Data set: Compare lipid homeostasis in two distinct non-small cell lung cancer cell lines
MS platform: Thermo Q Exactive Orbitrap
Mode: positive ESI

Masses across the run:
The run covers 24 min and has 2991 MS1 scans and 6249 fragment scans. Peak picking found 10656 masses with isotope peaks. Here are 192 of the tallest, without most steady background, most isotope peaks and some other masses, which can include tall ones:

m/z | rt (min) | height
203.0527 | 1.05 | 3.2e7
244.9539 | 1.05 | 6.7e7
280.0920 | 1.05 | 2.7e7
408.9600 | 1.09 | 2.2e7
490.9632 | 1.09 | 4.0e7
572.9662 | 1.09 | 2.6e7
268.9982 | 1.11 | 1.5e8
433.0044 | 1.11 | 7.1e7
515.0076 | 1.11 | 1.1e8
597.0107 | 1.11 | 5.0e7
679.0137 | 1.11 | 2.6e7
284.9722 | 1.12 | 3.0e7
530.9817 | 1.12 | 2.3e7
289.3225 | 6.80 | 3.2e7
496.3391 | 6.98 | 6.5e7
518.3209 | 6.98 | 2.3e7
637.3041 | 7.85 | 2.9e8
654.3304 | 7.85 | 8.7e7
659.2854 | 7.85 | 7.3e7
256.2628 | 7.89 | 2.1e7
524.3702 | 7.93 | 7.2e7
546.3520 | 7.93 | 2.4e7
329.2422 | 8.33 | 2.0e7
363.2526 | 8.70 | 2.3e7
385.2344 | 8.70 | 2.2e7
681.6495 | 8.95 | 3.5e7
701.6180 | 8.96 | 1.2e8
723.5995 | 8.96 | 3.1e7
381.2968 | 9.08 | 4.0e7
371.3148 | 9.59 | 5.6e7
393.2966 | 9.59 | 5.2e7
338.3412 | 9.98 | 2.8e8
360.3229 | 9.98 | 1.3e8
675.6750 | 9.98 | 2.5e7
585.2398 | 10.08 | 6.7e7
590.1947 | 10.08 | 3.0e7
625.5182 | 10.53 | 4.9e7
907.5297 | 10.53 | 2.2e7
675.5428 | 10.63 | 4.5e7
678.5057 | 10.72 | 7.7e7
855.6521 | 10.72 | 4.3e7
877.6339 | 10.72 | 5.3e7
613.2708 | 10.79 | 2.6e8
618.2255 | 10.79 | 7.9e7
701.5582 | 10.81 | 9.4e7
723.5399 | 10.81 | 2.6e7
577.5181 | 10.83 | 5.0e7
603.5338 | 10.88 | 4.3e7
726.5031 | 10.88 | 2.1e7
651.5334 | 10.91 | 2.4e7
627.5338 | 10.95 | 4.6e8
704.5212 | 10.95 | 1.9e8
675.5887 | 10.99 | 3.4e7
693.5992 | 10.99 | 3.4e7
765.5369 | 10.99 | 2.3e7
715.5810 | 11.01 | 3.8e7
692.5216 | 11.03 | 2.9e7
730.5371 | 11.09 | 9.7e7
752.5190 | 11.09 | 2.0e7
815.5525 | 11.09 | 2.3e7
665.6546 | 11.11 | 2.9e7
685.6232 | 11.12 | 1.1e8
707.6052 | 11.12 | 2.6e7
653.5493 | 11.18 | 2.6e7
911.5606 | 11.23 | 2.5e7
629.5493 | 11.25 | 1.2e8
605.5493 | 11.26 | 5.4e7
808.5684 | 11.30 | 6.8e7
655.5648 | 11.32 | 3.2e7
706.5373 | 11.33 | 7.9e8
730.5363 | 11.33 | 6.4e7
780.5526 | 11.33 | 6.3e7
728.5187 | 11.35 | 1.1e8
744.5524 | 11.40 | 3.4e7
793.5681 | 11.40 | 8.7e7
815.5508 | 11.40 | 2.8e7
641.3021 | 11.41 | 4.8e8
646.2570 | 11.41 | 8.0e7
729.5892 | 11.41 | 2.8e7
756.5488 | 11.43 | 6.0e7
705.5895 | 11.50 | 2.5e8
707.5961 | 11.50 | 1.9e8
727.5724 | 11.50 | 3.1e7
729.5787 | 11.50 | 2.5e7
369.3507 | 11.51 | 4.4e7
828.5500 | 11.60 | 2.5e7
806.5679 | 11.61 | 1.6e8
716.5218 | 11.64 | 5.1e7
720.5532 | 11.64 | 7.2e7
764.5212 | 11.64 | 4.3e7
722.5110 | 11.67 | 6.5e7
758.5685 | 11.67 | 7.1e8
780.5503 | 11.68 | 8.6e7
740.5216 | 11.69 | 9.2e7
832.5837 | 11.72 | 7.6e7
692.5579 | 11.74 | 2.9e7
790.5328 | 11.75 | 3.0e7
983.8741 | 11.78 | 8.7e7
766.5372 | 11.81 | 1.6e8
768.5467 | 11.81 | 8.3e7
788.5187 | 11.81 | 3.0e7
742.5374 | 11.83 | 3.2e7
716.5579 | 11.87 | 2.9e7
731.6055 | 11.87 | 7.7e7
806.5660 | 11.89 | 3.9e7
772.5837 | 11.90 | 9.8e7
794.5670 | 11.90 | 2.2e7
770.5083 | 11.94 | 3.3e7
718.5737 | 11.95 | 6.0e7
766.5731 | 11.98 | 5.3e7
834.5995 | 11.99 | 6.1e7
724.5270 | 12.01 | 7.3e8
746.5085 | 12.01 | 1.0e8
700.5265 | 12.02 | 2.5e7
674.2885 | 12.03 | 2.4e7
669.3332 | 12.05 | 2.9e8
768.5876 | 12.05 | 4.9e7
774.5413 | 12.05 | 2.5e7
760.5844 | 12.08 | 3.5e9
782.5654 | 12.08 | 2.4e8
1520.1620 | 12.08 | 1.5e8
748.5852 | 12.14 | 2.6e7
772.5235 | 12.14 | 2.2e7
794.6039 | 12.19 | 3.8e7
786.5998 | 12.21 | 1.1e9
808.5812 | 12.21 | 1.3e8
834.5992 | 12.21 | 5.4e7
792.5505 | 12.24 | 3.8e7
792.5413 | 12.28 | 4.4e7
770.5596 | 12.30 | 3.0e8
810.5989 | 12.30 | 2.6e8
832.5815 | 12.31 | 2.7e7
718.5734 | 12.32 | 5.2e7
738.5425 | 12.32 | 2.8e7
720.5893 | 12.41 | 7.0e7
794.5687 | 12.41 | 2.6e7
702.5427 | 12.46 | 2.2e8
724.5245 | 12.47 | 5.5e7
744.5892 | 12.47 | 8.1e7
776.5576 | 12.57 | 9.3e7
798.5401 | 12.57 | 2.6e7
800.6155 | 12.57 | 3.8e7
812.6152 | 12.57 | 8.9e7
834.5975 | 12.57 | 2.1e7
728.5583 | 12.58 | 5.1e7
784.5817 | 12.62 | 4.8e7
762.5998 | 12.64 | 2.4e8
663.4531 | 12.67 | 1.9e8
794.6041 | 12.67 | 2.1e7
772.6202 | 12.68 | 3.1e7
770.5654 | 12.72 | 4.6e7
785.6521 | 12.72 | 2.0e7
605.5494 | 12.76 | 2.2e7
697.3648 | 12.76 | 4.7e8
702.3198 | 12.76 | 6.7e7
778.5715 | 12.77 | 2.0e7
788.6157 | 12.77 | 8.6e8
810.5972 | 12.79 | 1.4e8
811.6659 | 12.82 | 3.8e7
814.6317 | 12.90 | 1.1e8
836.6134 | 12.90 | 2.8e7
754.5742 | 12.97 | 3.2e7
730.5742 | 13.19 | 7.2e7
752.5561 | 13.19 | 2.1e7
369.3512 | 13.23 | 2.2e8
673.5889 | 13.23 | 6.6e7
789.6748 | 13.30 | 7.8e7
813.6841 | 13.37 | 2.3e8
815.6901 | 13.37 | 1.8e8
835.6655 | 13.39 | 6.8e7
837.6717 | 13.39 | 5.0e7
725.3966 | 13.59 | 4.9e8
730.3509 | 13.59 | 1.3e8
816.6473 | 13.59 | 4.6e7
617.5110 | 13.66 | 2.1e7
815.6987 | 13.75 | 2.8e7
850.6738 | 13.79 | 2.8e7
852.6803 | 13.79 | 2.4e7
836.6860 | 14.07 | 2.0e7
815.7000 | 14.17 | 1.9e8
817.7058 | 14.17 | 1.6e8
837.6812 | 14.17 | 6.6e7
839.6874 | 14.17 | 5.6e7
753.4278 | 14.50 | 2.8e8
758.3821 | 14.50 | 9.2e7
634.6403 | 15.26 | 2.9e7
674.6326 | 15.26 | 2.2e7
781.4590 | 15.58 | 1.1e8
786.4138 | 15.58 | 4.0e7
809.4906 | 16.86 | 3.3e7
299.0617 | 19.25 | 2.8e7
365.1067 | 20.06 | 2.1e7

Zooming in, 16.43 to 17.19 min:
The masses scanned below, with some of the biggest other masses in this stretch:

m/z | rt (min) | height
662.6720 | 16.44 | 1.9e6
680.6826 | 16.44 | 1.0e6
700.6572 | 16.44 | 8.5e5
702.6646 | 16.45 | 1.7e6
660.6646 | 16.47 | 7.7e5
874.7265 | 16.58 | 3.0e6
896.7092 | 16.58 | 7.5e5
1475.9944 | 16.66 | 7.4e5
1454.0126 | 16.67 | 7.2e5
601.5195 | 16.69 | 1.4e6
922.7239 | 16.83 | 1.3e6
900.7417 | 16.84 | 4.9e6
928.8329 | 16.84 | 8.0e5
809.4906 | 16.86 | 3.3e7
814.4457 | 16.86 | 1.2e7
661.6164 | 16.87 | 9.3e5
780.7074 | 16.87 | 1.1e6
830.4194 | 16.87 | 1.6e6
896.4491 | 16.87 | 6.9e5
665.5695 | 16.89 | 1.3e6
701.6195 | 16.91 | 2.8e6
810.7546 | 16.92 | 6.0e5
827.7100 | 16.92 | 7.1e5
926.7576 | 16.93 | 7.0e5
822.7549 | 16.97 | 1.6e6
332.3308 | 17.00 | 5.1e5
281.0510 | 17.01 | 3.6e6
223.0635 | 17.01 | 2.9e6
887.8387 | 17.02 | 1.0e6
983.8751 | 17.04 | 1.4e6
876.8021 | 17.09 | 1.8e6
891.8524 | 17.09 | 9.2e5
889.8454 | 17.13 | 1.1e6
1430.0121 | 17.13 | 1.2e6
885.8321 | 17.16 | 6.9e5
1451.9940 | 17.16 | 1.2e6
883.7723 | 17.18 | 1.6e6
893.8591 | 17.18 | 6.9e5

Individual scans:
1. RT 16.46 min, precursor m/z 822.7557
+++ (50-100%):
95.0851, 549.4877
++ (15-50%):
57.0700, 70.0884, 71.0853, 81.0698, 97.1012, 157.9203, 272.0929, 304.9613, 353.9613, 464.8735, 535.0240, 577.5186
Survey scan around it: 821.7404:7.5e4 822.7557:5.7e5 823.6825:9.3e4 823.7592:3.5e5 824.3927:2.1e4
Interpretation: Ion formula probably C51H100NO6+.
Peak formulas, by exact mass: m/z 577.5186 C37H69O4+; m/z 549.4877 C35H65O4+; m/z 97.1012 C7H13+; m/z 95.0851 C7H11+; m/z 81.0698 C6H9+; m/z 71.0853 C5H11+; m/z 57.0700 C4H9+

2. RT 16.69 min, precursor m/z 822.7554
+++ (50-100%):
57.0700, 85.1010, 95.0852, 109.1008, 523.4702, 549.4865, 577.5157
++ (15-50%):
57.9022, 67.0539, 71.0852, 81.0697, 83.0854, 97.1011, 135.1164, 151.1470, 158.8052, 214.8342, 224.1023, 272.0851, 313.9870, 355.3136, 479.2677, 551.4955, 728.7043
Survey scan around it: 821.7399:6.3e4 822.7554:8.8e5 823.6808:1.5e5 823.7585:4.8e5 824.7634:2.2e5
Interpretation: [M+NH4]+ of TG 48:1, C51H96O6 (rule-based lipid annotation). Sum composition; the individual chains are not resolved.
Peak formulas, by exact mass: m/z 728.7043 C49H92O3+•; m/z 549.4865 C35H65O4+; m/z 523.4702 C33H63O4+; m/z 151.1470 C11H19+; m/z 135.1164 C10H15+; m/z 109.1008 C8H13+; m/z 97.1011 C7H13+; m/z 95.0852 C7H11+; m/z 85.1010 C6H13+; m/z 83.0854 C6H11+; m/z 81.0697 C6H9+; m/z 71.0852 C5H11+; m/z 67.0539 C5H7+; m/z 57.0700 C4H9+

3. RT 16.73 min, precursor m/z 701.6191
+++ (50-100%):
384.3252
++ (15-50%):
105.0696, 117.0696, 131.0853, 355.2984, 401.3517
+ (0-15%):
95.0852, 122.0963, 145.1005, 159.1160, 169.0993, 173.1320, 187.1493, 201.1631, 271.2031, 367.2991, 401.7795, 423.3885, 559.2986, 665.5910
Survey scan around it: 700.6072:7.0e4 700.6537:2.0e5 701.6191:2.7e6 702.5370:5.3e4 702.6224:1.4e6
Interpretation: Ion formula probably C44H81N2O4+.
Ranked candidates for C44H80N2O4 [M+H]+: CCCCCCC(O)CCCCCCCCCCC(=O)NCc1cccc(CNC(=O)CCCCCCCCCCC(O)CCCCCC)c1: 47%; other: 53%
Peak formulas, by exact mass: m/z 401.3517 C26H45N2O+; m/z 384.3252 C26H42NO+; m/z 367.2991 C26H39O+; m/z 355.2984 C25H39O+; m/z 145.1005 C11H13+; m/z 131.0853 C10H11+; m/z 117.0696 C9H9+; m/z 105.0696 C8H9+

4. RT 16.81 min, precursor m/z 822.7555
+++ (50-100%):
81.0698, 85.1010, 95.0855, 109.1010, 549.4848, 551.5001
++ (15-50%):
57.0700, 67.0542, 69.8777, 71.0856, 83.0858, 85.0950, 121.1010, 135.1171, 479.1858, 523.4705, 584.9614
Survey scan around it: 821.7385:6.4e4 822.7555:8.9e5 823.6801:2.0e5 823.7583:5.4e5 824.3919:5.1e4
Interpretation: Level 3: TG 48:1 | C51H96O6 | [M+NH4]+.
Peak formulas, by exact mass: m/z 549.4848 C35H65O4+; m/z 523.4705 C33H63O4+; m/z 135.1171 C10H15+; m/z 121.1010 C9H13+; m/z 109.1010 C8H13+; m/z 95.0855 C7H11+; m/z 85.1010 C6H13+; m/z 83.0858 C6H11+; m/z 81.0698 C6H9+; m/z 71.0856 C5H11+; m/z 67.0542 C5H7+; m/z 57.0700 C4H9+

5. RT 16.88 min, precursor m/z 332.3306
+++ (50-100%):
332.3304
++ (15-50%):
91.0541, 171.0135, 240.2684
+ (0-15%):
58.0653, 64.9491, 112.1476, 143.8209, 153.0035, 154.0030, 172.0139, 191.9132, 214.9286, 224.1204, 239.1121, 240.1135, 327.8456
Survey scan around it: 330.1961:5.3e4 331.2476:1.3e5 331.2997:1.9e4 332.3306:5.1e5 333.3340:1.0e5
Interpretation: [M]+ of C23H42N: Benzyl-dimethyl-tetradecylammonium, CCCCCCCCCCCCCC[N+](C)(C)Cc1ccccc1, or an isomer much like it.
Ranked candidates for C23H42N [M]+: Benzyl-dimethyl-tetradecylammonium, CCCCCCCCCCCCCC[N+](C)(C)Cc1ccccc1: 48%; other: 52%
Peak formulas, by exact mass: m/z 332.3304 precursor; m/z 240.2684 C16H34N+; m/z 91.0541 C7H7+; m/z 58.0653 C3H8N+

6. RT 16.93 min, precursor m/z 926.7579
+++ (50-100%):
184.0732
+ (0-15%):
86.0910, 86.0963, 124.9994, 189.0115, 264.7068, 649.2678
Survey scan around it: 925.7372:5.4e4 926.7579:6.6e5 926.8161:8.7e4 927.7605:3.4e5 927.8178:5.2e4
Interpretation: Lipid: PC 46:2 (C54H104NO8P, [M+H]+).
Peak formulas, by exact mass: m/z 184.0732 C5H15NO4P+; m/z 124.9994 C2H6O4P+; m/z 86.0963 C5H12N+

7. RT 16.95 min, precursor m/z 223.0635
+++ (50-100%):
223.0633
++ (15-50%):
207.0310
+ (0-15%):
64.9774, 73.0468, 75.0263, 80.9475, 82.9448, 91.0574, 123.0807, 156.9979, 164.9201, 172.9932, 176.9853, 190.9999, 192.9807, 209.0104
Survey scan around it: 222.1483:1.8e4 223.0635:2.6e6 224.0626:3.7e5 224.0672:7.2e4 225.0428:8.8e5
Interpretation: Reads as siloxane background ion.

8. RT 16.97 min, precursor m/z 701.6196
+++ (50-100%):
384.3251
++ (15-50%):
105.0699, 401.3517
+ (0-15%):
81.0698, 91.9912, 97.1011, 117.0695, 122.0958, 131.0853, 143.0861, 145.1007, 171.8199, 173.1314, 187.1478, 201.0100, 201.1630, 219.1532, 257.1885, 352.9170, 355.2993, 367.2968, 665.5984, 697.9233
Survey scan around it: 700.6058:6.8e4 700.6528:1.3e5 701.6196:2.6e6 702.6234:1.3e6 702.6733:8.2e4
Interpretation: Ion formula probably C44H81N2O4+.
Ranked candidates for C44H80N2O4 [M+H]+: CCCCCCC(O)CCCCCCCCCCC(=O)NCc1cccc(CNC(=O)CCCCCCCCCCC(O)CCCCCC)c1: 47%; other: 53%
Peak formulas, by exact mass: m/z 401.3517 C26H45N2O+; m/z 384.3251 C26H42NO+; m/z 355.2993 C25H39O+; m/z 145.1007 C11H13+; m/z 131.0853 C10H11+; m/z 117.0695 C9H9+; m/z 105.0699 C8H9+

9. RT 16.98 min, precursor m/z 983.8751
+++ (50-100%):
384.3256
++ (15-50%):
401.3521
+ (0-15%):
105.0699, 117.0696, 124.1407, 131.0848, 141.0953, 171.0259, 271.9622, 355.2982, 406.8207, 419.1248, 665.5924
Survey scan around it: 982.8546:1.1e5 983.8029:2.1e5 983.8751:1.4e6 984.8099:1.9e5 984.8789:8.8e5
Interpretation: Fragments with one fitting formula: 131.0848 C10H11+, 117.0696 C9H9+, 105.0699 C8H9+. Formula: undetermined. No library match.

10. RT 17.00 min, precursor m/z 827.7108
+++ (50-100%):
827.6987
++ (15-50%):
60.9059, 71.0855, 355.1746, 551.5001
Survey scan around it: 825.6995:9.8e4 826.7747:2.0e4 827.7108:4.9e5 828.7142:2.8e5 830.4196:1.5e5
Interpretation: This mass peaks at the same time as that of scan 2, and together they fit one molecule, C51H96O6, as [M+NH4]+ there and [M+Na]+ here. The ion is then C51H96NaO6+.

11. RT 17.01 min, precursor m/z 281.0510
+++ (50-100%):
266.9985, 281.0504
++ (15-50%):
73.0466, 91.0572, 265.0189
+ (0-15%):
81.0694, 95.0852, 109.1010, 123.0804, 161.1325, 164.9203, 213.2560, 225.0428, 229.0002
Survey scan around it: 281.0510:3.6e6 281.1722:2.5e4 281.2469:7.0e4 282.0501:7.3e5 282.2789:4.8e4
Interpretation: Reads as siloxane background ion.

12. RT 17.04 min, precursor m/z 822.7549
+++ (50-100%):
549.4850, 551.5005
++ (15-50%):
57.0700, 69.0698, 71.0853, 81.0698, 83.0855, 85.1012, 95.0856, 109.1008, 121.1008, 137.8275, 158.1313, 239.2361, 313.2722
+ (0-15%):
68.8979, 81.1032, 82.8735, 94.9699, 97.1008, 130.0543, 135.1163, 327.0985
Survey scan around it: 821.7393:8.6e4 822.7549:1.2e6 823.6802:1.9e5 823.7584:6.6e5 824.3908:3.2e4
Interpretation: Lipid: TG 48:1 (C51H96O6, [M+NH4]+). Only the total of carbons and double bonds is known.
Peak formulas, by exact mass: m/z 551.5005 C35H67O4+; m/z 549.4850 C35H65O4+; m/z 313.2722 C19H37O3+; m/z 239.2361 C16H31O+; m/z 135.1163 C10H15+; m/z 121.1008 C9H13+; m/z 109.1008 C8H13+; m/z 97.1008 C7H13+; m/z 95.0856 C7H11+; m/z 85.1012 C6H13+; m/z 83.0855 C6H11+; m/z 81.0698 C6H9+; m/z 71.0853 C5H11+; m/z 69.0698 C5H9+; m/z 57.0700 C4H9+

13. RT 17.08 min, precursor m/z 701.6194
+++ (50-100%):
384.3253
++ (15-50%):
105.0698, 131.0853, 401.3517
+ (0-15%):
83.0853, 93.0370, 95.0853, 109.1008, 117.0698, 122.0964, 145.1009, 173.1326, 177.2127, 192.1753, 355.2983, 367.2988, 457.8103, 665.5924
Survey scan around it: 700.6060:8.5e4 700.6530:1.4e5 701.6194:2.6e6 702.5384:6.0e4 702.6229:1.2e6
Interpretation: Ion formula probably C44H81N2O4+. Likely class: Fatty Acyls.
Ranked candidates for C44H80N2O4 [M+H]+: CCCCCCC(O)CCCCCCCCCCC(=O)NCc1cccc(CNC(=O)CCCCCCCCCCC(O)CCCCCC)c1: 47%; other: 53%
Peak formulas, by exact mass: m/z 401.3517 C26H45N2O+; m/z 384.3253 C26H42NO+; m/z 367.2988 C26H39O+; m/z 355.2983 C25H39O+; m/z 173.1326 C13H17+; m/z 145.1009 C11H13+; m/z 131.0853 C10H11+; m/z 117.0698 C9H9+; m/z 105.0698 C8H9+

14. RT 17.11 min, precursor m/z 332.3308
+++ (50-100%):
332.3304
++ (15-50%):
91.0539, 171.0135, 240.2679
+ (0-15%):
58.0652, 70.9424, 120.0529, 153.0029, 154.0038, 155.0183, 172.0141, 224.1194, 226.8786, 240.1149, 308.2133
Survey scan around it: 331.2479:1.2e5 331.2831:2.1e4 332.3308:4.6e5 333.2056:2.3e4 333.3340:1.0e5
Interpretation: [M]+ of C23H42N: Benzyl-dimethyl-tetradecylammonium, CCCCCCCCCCCCCC[N+](C)(C)Cc1ccccc1, or an isomer much like it.
Ranked candidates for C23H42N [M]+: Benzyl-dimethyl-tetradecylammonium, CCCCCCCCCCCCCC[N+](C)(C)Cc1ccccc1: 48%; other: 52%
Peak formulas, by exact mass: m/z 332.3304 precursor; m/z 240.2679 C16H34N+; m/z 91.0539 C7H7+; m/z 58.0652 C3H8N+

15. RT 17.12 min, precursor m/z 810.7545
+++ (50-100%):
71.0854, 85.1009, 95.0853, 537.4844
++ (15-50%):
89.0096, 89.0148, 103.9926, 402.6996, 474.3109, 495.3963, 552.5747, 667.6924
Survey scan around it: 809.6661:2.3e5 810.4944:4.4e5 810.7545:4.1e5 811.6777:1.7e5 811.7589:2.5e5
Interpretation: The ion is C50H100NO6+. The spectrum may be mixed.

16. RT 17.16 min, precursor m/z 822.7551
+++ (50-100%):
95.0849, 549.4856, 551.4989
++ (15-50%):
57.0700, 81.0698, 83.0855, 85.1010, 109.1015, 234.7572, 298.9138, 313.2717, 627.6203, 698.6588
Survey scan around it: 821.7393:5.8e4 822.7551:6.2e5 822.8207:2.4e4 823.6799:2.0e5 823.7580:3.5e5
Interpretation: Lipid: TG 48:1 (C51H96O6, [M+NH4]+).
Peak formulas, by exact mass: m/z 549.4856 C35H65O4+; m/z 109.1015 C8H13+; m/z 95.0849 C7H11+; m/z 85.1010 C6H13+; m/z 83.0855 C6H11+; m/z 81.0698 C6H9+; m/z 57.0700 C4H9+

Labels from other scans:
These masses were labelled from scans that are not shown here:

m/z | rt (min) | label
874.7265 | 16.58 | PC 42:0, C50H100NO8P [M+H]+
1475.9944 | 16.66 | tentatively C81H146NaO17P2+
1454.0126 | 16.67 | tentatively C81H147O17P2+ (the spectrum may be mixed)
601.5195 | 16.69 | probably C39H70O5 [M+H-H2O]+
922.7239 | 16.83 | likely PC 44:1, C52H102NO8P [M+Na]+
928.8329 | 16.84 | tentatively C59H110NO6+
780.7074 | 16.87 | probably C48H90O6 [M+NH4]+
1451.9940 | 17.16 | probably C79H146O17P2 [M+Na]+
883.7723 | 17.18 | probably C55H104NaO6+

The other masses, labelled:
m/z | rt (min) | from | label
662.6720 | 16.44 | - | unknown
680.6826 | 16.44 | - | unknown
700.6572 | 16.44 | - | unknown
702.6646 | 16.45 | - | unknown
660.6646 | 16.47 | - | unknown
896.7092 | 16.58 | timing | probably [M+Na]+ of the molecule that gives 874.7265 (PC 42:0)
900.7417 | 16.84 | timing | probably [M+H]+ of the molecule that gives 922.7239 (likely PC 44:1)
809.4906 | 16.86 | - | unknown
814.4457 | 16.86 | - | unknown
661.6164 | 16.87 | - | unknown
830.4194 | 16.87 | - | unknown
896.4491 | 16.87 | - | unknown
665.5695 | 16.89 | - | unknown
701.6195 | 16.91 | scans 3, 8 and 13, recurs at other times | tentatively C44H81N2O4+ (perhaps background, or a peak's tail)
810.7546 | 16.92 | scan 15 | probably C50H100NO6+ (the spectrum may be mixed)
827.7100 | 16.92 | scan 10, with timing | probably [M+Na]+ of the molecule that gives 822.7549 (TG 48:1)
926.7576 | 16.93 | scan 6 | PC 46:2, C54H104NO8P [M+H]+
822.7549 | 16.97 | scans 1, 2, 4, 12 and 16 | TG 48:1, C51H96O6 [M+NH4]+
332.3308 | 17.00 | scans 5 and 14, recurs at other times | Benzyl-dimethyl-tetradecylammonium or an isomer, C23H42N [M]+, usually a lab contaminant (perhaps background, or a peak's tail)
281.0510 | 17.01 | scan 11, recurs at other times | probably a siloxane background ion (perhaps background, or a peak's tail)
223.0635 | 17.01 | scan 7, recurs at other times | probably a siloxane background ion (perhaps background, or a peak's tail)
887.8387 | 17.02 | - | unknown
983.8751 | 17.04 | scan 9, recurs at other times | unknown (perhaps background, or a peak's tail)
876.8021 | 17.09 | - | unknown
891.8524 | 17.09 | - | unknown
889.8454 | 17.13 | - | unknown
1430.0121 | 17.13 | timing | probably [M+H]+ of the molecule that gives 1451.9940 (C79H146O17P2)
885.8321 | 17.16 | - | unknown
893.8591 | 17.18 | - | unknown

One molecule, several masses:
- At 16.58 min, 2 masses probably come from one molecule, PC 42:0 (C50H100NO8P): 874.7265 [M+H]+ and 896.7092 [M+Na]+.
- At 16.83 min, 2 masses probably come from one molecule, likely PC 44:1 (C52H102NO8P): 922.7239 [M+Na]+ and 900.7417 [M+H]+.
- At 16.97 min, 2 masses probably come from one molecule, TG 48:1 (C51H96O6): 822.7549 [M+NH4]+ and 827.7100 [M+Na]+.
- At 17.16 min, 2 masses probably come from one molecule, C79H146O17P2: 1451.9940 [M+Na]+ and 1430.0121 [M+H]+.